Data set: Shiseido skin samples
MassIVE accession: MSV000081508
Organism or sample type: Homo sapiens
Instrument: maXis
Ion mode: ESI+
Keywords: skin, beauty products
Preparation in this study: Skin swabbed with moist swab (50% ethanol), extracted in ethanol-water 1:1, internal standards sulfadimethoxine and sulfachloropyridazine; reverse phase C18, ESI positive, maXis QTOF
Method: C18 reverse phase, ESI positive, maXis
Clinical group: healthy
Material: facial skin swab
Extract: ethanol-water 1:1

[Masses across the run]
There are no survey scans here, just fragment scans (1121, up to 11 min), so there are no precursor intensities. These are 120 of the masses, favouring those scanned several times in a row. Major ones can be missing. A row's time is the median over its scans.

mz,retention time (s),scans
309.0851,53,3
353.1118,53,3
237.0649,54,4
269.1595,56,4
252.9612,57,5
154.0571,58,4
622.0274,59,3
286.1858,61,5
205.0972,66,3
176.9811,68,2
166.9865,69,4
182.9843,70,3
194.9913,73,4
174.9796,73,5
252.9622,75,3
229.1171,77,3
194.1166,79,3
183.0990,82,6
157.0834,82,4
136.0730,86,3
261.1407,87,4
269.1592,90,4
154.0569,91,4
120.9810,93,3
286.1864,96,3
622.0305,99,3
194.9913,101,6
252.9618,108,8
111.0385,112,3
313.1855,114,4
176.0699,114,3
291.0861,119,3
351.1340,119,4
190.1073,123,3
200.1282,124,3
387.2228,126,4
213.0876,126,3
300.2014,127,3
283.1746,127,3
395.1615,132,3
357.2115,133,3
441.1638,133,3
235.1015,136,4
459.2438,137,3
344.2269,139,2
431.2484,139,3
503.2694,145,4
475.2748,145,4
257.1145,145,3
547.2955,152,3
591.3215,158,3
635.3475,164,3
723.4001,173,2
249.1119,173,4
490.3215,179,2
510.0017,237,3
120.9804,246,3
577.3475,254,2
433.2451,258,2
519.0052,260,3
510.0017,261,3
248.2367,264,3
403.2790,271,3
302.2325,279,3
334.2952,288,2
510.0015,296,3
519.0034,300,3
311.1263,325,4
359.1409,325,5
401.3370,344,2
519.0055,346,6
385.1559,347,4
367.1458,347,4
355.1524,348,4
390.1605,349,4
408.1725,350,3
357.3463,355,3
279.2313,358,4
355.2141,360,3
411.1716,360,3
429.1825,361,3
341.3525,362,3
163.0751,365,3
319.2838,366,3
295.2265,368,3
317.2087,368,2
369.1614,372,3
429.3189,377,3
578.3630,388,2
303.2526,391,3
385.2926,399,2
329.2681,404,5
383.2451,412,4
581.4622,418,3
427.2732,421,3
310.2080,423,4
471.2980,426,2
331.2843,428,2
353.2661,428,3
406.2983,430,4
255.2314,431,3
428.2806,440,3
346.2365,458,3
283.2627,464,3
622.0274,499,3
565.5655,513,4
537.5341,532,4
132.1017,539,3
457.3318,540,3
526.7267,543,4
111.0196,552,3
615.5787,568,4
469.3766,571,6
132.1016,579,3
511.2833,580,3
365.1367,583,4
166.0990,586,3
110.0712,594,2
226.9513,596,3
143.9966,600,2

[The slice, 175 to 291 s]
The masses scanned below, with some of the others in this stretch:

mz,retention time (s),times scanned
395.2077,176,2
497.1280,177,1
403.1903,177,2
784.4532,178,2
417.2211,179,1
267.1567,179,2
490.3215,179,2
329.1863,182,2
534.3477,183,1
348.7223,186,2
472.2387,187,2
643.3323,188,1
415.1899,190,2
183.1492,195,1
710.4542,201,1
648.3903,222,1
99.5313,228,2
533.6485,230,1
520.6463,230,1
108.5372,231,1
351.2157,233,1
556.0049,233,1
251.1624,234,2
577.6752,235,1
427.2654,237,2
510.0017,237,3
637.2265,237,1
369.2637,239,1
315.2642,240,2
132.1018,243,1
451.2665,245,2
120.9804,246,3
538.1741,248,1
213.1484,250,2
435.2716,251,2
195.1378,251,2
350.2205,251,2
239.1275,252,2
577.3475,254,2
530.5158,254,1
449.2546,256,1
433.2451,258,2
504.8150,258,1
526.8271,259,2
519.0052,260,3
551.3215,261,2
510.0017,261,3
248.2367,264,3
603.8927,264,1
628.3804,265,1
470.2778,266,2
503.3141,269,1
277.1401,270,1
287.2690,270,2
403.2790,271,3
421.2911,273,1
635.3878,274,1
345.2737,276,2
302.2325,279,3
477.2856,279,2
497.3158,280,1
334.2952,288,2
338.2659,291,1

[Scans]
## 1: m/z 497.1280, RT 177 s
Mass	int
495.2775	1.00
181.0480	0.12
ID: The ion is C22H25O13+. Much of the strong signal is not assigned to this ion.

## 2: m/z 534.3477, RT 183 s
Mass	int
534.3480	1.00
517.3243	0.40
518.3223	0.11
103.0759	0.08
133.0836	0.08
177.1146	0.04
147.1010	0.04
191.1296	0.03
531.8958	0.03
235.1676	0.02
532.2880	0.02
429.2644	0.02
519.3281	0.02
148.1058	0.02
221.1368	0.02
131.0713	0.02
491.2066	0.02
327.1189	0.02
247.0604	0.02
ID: The ion is C23H52NO12+. (p = 0.97) Likely class: Organooxygen compounds.

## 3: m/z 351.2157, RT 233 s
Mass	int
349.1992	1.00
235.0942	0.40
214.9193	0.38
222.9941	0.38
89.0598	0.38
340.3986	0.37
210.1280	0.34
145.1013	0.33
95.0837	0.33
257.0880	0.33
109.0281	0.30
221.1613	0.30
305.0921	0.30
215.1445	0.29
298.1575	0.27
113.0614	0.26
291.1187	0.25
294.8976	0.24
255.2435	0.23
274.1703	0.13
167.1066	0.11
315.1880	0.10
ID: Low-mass fragments fit 113.0614 C6H9O2+, 89.0598 C4H9O2+.

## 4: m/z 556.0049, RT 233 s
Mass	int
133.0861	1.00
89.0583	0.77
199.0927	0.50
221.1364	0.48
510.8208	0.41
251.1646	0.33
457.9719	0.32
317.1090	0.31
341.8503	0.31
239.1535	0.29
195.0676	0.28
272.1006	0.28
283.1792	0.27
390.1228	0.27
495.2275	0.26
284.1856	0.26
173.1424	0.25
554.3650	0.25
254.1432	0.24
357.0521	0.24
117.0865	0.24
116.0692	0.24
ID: Low-mass fragments fit 116.0692 C5H10NO2+, 89.0583 C4H9O2+.

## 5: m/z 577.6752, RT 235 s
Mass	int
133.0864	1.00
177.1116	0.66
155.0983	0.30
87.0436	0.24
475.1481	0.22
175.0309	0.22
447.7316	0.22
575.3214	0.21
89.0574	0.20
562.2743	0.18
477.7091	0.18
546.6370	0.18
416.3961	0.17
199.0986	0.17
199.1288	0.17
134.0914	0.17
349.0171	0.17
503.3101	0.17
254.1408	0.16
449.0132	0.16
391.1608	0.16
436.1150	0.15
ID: Neutral losses: CH5N to 546.6370. Low-mass fragments fit 87.0436 C4H7O2+.

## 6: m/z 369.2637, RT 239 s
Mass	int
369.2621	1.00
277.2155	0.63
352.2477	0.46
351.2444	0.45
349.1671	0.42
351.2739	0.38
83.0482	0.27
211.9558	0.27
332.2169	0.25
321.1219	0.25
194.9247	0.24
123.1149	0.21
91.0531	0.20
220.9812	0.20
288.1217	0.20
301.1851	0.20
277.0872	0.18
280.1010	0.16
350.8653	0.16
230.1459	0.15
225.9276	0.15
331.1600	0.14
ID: Tentative composition C21H37O5+. Much of the strong signal is not assigned to this ion.

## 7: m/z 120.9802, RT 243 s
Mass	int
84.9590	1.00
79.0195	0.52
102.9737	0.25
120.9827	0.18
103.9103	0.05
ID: Likely inorganic or metal-containing ion. A better scan would help confirm this. (p = 0.74)

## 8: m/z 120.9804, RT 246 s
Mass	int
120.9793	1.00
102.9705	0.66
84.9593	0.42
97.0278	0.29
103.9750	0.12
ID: Likely inorganic or metal-containing ion. (p = 0.80)

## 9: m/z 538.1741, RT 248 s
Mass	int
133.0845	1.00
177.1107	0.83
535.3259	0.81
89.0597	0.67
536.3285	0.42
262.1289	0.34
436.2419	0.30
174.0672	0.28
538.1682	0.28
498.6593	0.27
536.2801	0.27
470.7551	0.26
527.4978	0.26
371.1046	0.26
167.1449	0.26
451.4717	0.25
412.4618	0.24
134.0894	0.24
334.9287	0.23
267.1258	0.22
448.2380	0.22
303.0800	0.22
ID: Low-mass fragments fit 167.1449 C11H19O+, 89.0597 C4H9O2+.

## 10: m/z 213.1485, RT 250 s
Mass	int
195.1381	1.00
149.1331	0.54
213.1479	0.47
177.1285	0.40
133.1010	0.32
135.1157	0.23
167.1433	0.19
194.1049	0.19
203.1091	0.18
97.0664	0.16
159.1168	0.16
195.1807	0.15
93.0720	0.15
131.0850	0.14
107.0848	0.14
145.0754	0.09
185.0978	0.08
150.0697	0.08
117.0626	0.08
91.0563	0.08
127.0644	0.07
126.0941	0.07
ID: Assigned product ions: 195.1381 C12H19O2+, 149.1331 C11H17+. The ion is C12H21O3+. (p = 1.00)

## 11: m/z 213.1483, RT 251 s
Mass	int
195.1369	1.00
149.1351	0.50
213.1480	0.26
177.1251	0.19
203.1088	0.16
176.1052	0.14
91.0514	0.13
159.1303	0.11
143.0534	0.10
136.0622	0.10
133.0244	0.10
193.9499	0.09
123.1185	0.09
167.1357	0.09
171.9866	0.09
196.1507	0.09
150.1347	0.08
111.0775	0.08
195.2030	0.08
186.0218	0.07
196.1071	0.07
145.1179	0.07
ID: Neutral losses: H2O to 195.1369. Tentative composition C12H21O3+.

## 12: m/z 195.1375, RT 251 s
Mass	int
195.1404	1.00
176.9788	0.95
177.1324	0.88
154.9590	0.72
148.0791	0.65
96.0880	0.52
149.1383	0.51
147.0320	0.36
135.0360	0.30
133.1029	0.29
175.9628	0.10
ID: Tentative composition C12H19O2+. A better scan would help confirm this.

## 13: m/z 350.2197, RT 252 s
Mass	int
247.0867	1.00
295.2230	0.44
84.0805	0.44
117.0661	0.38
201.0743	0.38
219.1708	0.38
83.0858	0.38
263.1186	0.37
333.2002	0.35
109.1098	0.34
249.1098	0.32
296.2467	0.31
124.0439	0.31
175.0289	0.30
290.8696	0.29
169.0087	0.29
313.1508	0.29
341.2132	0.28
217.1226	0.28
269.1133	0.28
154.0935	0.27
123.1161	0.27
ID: Low-mass fragments fit 84.0805 C5H10N+, 83.0858 C6H11+.

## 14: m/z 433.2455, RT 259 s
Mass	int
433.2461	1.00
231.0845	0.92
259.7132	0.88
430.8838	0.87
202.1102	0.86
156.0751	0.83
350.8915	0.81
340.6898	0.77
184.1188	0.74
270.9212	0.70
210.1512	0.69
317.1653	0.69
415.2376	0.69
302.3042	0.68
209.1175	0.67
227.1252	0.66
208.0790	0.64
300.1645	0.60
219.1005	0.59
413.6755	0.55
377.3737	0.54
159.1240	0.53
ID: Neutral losses: H2O to 415.2376. The ion is C21H37O9+. A better scan would help confirm this. Much of the strong signal is not assigned to this ion.

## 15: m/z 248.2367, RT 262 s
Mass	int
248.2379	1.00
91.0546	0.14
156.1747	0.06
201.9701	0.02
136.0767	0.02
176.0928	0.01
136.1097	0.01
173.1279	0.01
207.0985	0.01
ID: Fragment formulas: 156.1747 C10H22N+, 91.0546 C7H7+. The ion is C17H30N+. (p = 0.93) Likely class: Benzene and substituted derivatives.

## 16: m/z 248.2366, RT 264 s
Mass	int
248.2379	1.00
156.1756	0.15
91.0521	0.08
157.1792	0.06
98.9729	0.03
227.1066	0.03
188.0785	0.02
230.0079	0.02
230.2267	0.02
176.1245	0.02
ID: The ion is C17H30N+. A better scan would help confirm this.

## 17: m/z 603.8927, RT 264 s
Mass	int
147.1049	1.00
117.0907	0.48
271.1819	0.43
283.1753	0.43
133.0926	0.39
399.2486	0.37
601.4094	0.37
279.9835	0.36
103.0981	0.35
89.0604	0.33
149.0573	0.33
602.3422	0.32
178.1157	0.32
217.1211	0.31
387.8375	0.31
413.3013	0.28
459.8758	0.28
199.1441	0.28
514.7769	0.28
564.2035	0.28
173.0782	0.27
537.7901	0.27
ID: Low-mass fragments fit 103.0981 C3H11N4+, 89.0604 C4H9O2+.

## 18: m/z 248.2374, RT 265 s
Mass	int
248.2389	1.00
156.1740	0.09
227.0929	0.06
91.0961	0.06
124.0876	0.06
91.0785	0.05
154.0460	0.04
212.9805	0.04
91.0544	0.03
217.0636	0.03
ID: Tentative composition C17H30N+.

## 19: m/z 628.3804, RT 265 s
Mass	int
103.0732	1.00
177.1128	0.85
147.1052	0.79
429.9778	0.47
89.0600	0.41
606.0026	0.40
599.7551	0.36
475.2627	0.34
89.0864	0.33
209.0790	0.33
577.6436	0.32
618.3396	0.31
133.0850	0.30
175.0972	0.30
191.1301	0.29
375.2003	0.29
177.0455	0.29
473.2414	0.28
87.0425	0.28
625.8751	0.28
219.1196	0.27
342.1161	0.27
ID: Low-mass fragments fit 89.0600 C4H9O2+, 87.0425 C4H7O2+.

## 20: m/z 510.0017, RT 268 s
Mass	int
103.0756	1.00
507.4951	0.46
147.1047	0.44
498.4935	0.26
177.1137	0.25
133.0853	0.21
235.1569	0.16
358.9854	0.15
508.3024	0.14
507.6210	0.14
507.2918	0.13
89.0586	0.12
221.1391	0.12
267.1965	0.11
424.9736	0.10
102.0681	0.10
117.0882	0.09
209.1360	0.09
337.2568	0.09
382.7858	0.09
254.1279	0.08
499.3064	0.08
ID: Low-mass fragments fit 89.0586 C4H9O2+.

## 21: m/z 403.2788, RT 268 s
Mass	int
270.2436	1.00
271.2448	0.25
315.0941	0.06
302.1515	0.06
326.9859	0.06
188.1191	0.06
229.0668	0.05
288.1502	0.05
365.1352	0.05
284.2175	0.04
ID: Likely CCCCCCCCCCCC(=O)N(CCO)CCN(CC(=O)O)CC(=O)O or a close isomer (C20H38N2O6, [M+H]+). (p = 0.70) Likely class: Carboxylic acids and derivatives. A better scan would help confirm this.

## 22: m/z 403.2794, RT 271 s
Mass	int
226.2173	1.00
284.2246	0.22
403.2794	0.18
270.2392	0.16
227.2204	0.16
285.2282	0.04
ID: Tentative composition C20H39N2O6+. (p = 0.67).
Chance of each structure for C20H38N2O6 [M+H]+: CCCCCCCCCCCC(=O)N(CCO)CCN(CC(=O)O)CC(=O)O 0.28 | CCCCCCCCCCCC(=O)NCCN(CCOCC(=O)O)CC(=O)O 0.10 | other 0.62

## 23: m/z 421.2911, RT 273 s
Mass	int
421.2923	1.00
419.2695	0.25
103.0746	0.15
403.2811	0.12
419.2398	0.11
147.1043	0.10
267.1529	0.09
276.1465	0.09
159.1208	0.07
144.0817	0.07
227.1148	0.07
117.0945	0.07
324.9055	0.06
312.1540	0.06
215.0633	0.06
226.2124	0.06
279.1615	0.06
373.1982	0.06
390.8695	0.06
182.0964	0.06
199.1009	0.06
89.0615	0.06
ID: Neutral losses: H2O to 403.2811. Low-mass fragments fit 89.0615 C4H9O2+.

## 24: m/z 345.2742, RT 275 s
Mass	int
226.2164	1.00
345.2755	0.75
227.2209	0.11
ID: Likely CCCCCCCCCCCC(=O)NCCN(CCO)CC(=O)O or a close isomer (C18H36N2O4, [M+H]+). (p = 0.70) Likely class: Carboxylic acids and derivatives.

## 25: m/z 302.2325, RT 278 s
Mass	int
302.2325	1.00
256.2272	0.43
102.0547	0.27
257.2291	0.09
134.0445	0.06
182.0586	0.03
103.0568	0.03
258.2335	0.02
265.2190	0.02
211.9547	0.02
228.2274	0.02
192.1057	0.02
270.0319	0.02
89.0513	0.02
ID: Neutral losses: CH2O2 to 256.2272. Ion C16H32NO4+, likely [M+H]+ of C16H31NO4; structure open. (p = 0.76). Likely class: Carboxylic acids and derivatives. A better scan would help confirm this.
Chance of each structure for C16H31NO4 [M+H]+: 2-[carboxymethyl(dodecyl)amino]acetic acid, CCCCCCCCCCCCN(CC(=O)O)CC(=O)O 0.11 | 2-(undecylamino)pentanedioic acid, CCCCCCCCCCCNC(CCC(=O)O)C(=O)O 0.04 | other 0.85

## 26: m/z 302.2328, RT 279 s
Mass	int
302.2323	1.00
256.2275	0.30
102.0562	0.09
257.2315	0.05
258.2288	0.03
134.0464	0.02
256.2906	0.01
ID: Neutral losses: CH2O2 to 256.2275. Ion C16H32NO4+, likely [M+H]+ of C16H31NO4; structure open. (p = 0.76). Likely class: Carboxylic acids and derivatives. A better scan would help confirm this.
Chance of each structure for C16H31NO4 [M+H]+: 2-[carboxymethyl(dodecyl)amino]acetic acid, CCCCCCCCCCCCN(CC(=O)O)CC(=O)O 0.11 | 2-(undecylamino)pentanedioic acid, CCCCCCCCCCCNC(CCC(=O)O)C(=O)O 0.04 | other 0.85

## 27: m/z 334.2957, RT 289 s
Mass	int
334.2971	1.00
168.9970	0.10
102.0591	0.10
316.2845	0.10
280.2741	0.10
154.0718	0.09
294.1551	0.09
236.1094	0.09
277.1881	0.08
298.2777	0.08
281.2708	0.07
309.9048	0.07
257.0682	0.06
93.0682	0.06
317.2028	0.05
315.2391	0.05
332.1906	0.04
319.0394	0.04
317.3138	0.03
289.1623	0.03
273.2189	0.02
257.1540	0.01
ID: Neutral losses: H2O to 316.2845. Tentative composition C18H40NO4+. A better scan would help confirm this.

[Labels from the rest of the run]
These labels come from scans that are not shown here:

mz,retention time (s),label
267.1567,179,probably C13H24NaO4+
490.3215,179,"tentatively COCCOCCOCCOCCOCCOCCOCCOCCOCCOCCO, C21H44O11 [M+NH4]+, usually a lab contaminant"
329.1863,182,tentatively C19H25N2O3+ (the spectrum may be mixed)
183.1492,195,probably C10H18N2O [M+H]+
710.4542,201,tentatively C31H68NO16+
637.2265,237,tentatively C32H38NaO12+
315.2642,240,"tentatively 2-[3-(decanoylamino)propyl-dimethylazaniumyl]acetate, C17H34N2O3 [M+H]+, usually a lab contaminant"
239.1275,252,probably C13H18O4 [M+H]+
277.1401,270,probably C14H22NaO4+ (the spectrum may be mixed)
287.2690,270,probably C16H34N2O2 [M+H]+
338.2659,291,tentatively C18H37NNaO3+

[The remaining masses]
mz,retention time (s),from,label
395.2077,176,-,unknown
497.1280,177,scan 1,probably C22H25O13+ (the spectrum may be mixed)
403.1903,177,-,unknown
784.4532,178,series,"likely an ethoxylated polymer, in a series with steps of C2H4O"
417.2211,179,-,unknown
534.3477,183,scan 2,C23H52NO12+
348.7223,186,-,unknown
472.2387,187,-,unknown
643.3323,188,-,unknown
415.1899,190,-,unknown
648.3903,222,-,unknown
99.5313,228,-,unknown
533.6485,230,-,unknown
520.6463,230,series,"likely an ethoxylated polymer, in a series with steps of C2H4O"
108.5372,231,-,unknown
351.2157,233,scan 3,unknown
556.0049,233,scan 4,unknown
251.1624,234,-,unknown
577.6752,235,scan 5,unknown
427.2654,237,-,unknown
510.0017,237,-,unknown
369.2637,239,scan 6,tentatively C21H37O5+ (the spectrum may be mixed)
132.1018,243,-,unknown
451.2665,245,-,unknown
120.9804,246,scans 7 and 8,probably an inorganic or metal-containing ion
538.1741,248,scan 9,unknown
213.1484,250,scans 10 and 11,C12H21O3+
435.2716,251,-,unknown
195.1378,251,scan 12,tentatively C12H19O2+
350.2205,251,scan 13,unknown
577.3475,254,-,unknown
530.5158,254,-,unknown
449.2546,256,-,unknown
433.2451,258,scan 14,probably C21H37O9+ (the spectrum may be mixed)
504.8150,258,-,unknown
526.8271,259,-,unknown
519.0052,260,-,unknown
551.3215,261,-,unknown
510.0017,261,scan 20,unknown
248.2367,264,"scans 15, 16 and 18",C17H30N+
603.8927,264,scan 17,unknown
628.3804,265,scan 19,unknown
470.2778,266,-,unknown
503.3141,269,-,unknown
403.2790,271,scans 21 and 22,"likely CCCCCCCCCCCC(=O)N(CCO)CCN(CC(=O)O)CC(=O)O or an isomer, C20H38N2O6 [M+H]+, usually a lab contaminant"
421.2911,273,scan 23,unknown
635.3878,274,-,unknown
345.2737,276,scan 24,"likely CCCCCCCCCCCC(=O)NCCN(CCO)CC(=O)O or an isomer, C18H36N2O4 [M+H]+, usually a lab contaminant"
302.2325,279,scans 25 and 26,probably C16H31NO4 [M+H]+
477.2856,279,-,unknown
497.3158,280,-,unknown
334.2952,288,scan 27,tentatively C18H40NO4+